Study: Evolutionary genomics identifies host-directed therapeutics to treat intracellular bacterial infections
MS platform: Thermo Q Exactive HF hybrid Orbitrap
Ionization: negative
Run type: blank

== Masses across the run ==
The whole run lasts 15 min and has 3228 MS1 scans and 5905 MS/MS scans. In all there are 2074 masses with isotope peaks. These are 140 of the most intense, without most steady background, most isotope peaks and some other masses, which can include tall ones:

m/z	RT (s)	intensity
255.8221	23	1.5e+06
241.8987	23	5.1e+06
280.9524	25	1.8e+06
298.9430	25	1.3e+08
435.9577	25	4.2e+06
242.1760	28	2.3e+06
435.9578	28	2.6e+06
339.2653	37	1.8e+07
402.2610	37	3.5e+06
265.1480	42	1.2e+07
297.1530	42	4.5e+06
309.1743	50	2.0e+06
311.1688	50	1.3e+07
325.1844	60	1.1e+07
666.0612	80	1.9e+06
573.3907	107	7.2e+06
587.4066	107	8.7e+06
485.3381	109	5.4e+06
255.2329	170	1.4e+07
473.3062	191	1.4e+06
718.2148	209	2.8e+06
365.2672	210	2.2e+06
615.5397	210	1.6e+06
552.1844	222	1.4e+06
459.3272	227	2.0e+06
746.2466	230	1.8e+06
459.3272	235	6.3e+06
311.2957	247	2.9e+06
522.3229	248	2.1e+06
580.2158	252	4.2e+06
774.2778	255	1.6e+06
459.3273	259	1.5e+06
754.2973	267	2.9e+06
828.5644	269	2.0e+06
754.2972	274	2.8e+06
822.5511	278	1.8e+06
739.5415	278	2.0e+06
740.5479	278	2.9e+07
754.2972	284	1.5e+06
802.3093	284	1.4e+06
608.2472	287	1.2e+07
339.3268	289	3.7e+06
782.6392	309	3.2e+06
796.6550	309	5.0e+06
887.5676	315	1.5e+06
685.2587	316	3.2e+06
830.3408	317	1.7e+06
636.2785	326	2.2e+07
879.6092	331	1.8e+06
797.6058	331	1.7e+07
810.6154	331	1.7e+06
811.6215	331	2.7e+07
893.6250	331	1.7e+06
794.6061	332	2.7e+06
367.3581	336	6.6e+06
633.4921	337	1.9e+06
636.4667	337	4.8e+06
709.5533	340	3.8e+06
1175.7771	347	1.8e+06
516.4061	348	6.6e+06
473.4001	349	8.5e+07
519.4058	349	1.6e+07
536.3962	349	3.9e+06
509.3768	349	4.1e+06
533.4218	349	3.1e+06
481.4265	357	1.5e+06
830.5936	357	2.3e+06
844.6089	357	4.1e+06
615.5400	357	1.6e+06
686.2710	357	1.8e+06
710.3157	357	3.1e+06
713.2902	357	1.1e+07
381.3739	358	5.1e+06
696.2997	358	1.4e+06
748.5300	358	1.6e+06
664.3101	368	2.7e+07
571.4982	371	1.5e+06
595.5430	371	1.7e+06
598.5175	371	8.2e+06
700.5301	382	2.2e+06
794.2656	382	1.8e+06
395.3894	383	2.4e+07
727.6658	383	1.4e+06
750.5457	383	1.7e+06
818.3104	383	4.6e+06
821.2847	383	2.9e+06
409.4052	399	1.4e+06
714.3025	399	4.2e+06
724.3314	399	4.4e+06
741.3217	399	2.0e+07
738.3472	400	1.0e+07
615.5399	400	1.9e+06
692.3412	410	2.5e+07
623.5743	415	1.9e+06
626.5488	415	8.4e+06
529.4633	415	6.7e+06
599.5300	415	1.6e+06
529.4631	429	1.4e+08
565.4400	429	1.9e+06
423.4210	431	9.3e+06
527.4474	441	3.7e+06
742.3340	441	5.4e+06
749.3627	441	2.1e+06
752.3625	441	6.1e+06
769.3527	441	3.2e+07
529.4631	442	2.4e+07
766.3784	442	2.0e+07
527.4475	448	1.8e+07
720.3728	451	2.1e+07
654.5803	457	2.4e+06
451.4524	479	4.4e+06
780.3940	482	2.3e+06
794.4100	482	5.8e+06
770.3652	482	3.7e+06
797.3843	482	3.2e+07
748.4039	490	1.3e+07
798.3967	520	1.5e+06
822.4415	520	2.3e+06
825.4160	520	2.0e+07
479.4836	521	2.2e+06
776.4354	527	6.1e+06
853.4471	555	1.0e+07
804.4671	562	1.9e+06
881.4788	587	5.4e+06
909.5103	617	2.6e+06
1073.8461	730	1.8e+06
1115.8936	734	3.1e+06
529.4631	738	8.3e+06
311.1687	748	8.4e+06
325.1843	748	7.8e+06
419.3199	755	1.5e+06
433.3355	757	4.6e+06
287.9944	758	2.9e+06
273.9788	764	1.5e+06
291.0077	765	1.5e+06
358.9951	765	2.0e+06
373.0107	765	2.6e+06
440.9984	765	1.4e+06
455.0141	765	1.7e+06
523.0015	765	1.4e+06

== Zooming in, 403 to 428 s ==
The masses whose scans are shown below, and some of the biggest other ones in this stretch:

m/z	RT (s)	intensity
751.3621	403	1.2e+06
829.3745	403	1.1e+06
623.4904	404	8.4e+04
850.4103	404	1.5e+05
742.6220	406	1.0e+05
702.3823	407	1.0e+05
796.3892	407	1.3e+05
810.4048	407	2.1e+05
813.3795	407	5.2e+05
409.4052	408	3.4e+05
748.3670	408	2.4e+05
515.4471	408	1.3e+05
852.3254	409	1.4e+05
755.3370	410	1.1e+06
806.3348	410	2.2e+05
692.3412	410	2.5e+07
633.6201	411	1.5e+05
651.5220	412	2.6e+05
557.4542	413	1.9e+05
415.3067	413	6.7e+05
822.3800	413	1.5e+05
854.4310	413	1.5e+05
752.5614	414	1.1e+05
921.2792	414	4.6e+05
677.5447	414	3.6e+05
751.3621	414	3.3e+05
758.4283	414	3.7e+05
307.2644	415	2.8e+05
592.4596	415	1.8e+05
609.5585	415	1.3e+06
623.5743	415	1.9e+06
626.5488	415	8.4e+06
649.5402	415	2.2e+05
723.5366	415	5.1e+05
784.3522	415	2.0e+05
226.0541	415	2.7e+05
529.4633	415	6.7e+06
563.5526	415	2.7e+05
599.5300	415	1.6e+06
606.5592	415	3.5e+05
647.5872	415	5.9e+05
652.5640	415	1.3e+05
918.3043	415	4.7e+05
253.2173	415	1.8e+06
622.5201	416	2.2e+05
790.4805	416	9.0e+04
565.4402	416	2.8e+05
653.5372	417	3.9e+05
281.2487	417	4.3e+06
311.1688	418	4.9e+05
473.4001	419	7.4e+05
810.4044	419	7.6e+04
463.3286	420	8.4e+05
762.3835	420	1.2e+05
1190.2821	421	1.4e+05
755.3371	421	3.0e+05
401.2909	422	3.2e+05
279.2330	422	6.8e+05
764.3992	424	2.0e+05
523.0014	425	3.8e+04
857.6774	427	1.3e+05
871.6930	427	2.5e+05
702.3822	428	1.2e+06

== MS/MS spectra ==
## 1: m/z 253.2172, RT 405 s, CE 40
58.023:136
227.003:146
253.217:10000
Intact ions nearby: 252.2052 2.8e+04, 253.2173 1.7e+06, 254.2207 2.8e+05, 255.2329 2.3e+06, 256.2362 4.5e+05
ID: Ion formula probably C16H29O2-. A better scan would help confirm this.

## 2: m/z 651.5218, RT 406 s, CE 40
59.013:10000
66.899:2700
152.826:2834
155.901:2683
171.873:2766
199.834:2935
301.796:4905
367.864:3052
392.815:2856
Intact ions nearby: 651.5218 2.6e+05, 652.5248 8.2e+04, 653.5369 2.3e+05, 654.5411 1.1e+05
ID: Likely inorganic or metal-containing ion. (p = 0.65)

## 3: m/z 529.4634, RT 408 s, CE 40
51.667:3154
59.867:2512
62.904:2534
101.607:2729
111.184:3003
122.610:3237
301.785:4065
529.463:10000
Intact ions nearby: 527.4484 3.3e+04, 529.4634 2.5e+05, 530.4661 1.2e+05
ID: Ion formula probably C35H61O3-. A better scan would help confirm this. Much of the strong signal is not assigned to this ion.

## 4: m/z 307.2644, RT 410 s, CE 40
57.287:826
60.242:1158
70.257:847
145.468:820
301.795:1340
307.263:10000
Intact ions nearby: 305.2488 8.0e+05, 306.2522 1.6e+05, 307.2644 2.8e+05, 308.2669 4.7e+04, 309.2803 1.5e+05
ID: Ion formula probably C20H35O2-. Possibly formed in the source.

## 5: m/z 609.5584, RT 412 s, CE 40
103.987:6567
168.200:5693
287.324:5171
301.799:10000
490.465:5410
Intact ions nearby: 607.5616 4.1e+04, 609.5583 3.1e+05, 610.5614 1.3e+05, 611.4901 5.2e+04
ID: Ion formula probably C37H73N2O4-. A better scan would help confirm this. Much of the strong signal is not assigned to this ion.

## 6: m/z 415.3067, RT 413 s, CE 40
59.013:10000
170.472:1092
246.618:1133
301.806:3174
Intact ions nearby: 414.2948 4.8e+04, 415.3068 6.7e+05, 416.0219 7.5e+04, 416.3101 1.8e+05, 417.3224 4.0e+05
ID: Ion formula probably C23H43O6-. A better scan would help confirm this.

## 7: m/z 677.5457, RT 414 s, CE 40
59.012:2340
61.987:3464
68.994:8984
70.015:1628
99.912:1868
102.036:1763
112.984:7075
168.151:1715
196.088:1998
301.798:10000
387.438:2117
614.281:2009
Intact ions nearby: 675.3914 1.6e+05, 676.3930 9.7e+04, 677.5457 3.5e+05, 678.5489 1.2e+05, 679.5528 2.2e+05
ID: Ion formula probably C38H74N2NaO6-. Another ion of the same compound would help confirm this.

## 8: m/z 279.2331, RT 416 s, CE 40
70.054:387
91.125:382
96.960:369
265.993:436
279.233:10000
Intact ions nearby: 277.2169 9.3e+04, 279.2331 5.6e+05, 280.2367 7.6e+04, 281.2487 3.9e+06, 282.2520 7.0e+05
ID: Ion formula probably C18H31O2-. A better scan would help confirm this.

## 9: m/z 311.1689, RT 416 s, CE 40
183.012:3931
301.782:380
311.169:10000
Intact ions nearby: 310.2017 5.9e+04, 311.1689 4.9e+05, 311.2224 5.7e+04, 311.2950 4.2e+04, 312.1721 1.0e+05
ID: Ion C17H27O3S-, likely [M-H]- of C17H28O3S; structure open. (p = 0.93). Class: Benzene and substituted derivatives. A better scan would help confirm this.
Structure candidates for C17H28O3S [M-H]-, most likely first: 4-undecan-3-ylbenzenesulfonic acid, CCCCCCCCC(CC)c1ccc(S(=O)(=O)O)cc1, p=0.12 | 4-undecan-6-ylbenzenesulfonic acid, CCCCCC(CCCCC)c1ccc(S(=O)(=O)O)cc1, p=0.10 | C11-LAS, CCCCCCC(CCCC)c1ccc(S(=O)(=O)O)cc1, p=0.06 | 4-undecan-2-ylbenzenesulfonic acid, CCCCCCCCCC(C)c1ccc(S(=O)(=O)O)cc1, p=0.06 | not listed, p=0.66
Assigned peaks: 311.169 precursor | 183.012 C8H7O3S-

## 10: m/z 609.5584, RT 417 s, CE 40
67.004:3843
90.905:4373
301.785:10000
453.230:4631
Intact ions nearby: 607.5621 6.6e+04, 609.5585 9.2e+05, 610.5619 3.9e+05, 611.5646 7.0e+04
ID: Ion formula probably C37H73N2O4-. A better scan would help confirm this. Much of the strong signal is not assigned to this ion.

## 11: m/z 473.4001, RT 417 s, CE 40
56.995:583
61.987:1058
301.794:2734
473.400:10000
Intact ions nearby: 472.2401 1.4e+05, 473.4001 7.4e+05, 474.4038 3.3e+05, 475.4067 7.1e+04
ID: Ion formula probably C31H53O3-.

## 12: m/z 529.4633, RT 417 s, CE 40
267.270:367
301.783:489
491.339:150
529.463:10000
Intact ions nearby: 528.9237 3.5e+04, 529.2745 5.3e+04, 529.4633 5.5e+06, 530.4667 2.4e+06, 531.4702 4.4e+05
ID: Ion formula probably C35H61O3-. A better scan would help confirm this.

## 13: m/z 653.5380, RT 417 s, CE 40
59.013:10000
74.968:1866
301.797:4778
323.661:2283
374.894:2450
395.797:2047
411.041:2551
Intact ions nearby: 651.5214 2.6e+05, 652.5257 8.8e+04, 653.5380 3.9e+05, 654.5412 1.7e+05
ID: Likely inorganic or metal-containing ion. (p = 0.65)

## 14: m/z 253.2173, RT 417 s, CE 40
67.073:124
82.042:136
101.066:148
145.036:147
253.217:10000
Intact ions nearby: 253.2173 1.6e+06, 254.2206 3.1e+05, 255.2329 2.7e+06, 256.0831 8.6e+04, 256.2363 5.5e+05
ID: Ion formula probably C16H29O2-. A better scan would help confirm this.

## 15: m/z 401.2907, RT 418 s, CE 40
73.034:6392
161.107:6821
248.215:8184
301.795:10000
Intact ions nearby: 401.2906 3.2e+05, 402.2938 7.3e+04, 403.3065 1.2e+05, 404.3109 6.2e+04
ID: Ion formula probably C22H41O6-. Much of the strong signal is not assigned to this ion.

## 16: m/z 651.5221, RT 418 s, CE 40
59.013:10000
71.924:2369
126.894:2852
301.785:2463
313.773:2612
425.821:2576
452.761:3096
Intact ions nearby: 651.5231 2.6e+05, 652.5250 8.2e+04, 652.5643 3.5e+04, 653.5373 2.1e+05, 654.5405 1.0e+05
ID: Likely inorganic or metal-containing ion. (p = 0.65)

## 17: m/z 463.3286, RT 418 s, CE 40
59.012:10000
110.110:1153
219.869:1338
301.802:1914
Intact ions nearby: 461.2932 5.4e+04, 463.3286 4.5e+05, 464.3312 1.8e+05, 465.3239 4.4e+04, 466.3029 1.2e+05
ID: Ion formula probably C24H47O8-. A better scan would help confirm this.

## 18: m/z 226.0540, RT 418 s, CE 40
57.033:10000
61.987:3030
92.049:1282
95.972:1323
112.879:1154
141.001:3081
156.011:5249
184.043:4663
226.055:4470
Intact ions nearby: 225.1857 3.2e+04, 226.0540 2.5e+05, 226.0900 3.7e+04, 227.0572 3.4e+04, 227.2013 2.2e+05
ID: Ion formula C10H12NO3S-; adduct and structure open. A better scan would help confirm this.

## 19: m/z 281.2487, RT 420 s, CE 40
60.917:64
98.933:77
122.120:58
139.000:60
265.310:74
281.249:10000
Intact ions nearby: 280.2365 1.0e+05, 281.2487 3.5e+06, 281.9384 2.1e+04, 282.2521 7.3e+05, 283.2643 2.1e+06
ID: Ion formula probably C18H33O2-.

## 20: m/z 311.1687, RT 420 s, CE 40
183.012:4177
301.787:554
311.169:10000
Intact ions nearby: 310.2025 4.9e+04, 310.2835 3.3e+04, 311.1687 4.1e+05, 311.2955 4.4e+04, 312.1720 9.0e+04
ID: Ion C17H27O3S-, likely [M-H]- of C17H28O3S; structure open. (p = 0.93). Class: Benzene and substituted derivatives. A better scan would help confirm this.
Structure candidates for C17H28O3S [M-H]-, most likely first: 4-undecan-3-ylbenzenesulfonic acid, CCCCCCCCC(CC)c1ccc(S(=O)(=O)O)cc1, p=0.12 | 4-undecan-6-ylbenzenesulfonic acid, CCCCCC(CCCCC)c1ccc(S(=O)(=O)O)cc1, p=0.10 | C11-LAS, CCCCCCC(CCCC)c1ccc(S(=O)(=O)O)cc1, p=0.06 | 4-undecan-2-ylbenzenesulfonic acid, CCCCCCCCCC(C)c1ccc(S(=O)(=O)O)cc1, p=0.06 | not listed, p=0.66
Assigned peaks: 311.169 precursor | 183.012 C8H7O3S-

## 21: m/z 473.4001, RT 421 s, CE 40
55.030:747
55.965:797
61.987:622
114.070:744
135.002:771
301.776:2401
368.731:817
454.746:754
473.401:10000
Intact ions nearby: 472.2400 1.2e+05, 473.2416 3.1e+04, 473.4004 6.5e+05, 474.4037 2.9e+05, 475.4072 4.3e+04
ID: Ion formula probably C31H53O3-. A better scan would help confirm this.

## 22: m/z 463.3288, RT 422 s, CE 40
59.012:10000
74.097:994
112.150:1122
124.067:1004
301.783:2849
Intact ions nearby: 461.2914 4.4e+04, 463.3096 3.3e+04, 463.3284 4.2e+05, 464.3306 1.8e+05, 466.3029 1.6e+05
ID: Ion formula probably C24H47O8-. A better scan would help confirm this.

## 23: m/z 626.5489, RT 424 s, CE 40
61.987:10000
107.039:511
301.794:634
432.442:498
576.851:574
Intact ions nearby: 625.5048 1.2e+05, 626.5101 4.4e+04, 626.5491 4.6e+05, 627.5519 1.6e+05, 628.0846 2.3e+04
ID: Comes out with scan 5, and the two masses fit one molecule, C36H72N2O2, as [M+HCOO]- there and [M+NO3]- here. Without that clue: Likely inorganic or metal-containing ion. (p = 0.65)

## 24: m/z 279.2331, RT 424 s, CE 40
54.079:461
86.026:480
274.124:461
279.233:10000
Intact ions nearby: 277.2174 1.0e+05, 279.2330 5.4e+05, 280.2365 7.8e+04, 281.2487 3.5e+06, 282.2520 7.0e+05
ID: Ion formula probably C18H31O2-.

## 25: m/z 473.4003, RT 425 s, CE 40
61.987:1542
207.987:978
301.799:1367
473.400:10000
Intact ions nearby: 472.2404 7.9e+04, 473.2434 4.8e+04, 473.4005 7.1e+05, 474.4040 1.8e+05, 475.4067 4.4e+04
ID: Ion formula probably C31H53O3-. A better scan would help confirm this.

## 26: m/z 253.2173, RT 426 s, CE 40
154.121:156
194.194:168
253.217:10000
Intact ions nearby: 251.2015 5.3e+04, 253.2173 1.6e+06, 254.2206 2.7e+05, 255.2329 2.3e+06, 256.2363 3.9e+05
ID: Ion formula probably C16H29O2-. A better scan would help confirm this.

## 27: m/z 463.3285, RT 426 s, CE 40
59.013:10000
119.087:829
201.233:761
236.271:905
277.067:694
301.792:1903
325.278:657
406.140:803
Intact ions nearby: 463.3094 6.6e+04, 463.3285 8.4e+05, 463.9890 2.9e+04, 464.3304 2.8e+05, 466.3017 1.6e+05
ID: Ion formula probably C24H47O8-. A better scan would help confirm this.

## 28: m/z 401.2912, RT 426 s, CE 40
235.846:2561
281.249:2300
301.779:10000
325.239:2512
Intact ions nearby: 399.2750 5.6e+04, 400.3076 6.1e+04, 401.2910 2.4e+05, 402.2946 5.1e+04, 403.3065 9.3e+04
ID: Ion formula probably C22H41O6-. Much of the strong signal is not assigned to this ion.

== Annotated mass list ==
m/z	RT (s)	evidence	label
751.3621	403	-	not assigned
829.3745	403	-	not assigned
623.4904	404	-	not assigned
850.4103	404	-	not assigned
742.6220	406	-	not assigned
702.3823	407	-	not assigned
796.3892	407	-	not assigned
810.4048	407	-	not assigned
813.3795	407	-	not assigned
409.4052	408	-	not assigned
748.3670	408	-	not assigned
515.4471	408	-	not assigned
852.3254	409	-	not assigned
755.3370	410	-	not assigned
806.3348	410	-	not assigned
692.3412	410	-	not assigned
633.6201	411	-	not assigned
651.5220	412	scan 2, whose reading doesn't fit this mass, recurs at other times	not assigned (perhaps background, or a peak's tail)
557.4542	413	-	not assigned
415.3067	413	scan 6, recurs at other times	tentatively C23H43O6- (perhaps background, or a peak's tail)
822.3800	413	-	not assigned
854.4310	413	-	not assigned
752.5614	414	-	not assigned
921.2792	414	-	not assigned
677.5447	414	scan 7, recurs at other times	tentatively C38H74N2NaO6- (perhaps background, or a peak's tail)
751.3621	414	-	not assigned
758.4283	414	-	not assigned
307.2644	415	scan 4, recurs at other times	tentatively C20H35O2- (perhaps background, or a peak's tail)
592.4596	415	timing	probably [M+NO3]- of the molecule that gives 529.4633 (tentatively C35H62O3)
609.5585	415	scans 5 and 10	tentatively C37H73N2O4- (the spectrum may be mixed), which with 563.5526, 623.5743, 599.5300 and 626.5488 fits [M+HCOO]- of C36H72N2O2
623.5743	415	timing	probably [M+CH3COO]- of the molecule that gives 609.5585 (tentatively C36H72N2O2)
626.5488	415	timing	probably [M+NO3]- of the molecule that gives 609.5585 (tentatively C36H72N2O2)
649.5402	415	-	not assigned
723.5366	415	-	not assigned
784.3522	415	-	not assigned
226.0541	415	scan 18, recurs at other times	probably C10H12NO3S- (perhaps background, or a peak's tail)
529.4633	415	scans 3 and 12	tentatively C35H61O3- (the spectrum may be mixed), which with 565.4402 and 592.4596 fits [M-H]- of C35H62O3
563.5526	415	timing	probably [M-H]- of the molecule that gives 609.5585 (tentatively C36H72N2O2)
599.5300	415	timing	probably [M+Cl]- of the molecule that gives 609.5585 (tentatively C36H72N2O2)
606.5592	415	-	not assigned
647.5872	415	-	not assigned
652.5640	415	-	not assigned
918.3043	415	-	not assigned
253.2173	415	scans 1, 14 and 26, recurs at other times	tentatively C16H29O2- (perhaps background, or a peak's tail)
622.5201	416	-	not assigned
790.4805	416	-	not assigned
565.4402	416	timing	probably [M+Cl]- of the molecule that gives 529.4633 (tentatively C35H62O3)
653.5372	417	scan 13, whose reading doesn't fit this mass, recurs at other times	not assigned (perhaps background, or a peak's tail)
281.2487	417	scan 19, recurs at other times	tentatively C18H33O2- (perhaps background, or a peak's tail)
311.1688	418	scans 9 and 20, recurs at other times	probably C17H28O3S [M-H]- (perhaps background, or a peak's tail)
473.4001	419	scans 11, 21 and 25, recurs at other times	tentatively C31H53O3- (perhaps background, or a peak's tail)
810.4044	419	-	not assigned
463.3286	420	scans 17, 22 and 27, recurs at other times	tentatively C24H47O8- (perhaps background, or a peak's tail)
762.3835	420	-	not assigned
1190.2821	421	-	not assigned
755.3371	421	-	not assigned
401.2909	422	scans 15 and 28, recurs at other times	tentatively C22H41O6- (the spectrum may be mixed) (perhaps background, or a peak's tail)
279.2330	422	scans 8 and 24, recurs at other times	tentatively C18H31O2- (perhaps background, or a peak's tail)
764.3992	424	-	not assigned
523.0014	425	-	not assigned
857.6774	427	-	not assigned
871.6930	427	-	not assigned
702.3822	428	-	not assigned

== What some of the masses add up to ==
- At 415 s, 5 masses probably come from one molecule, C36H72N2O2: 609.5585 [M+HCOO]-, 563.5526 [M-H]-, 623.5743 [M+CH3COO]-, 599.5300 [M+Cl]- and 626.5488 [M+NO3]-.
- At 415 s, 3 masses probably come from one molecule, C35H62O3: 529.4633 [M-H]-, 565.4402 [M+Cl]- and 592.4596 [M+NO3]-.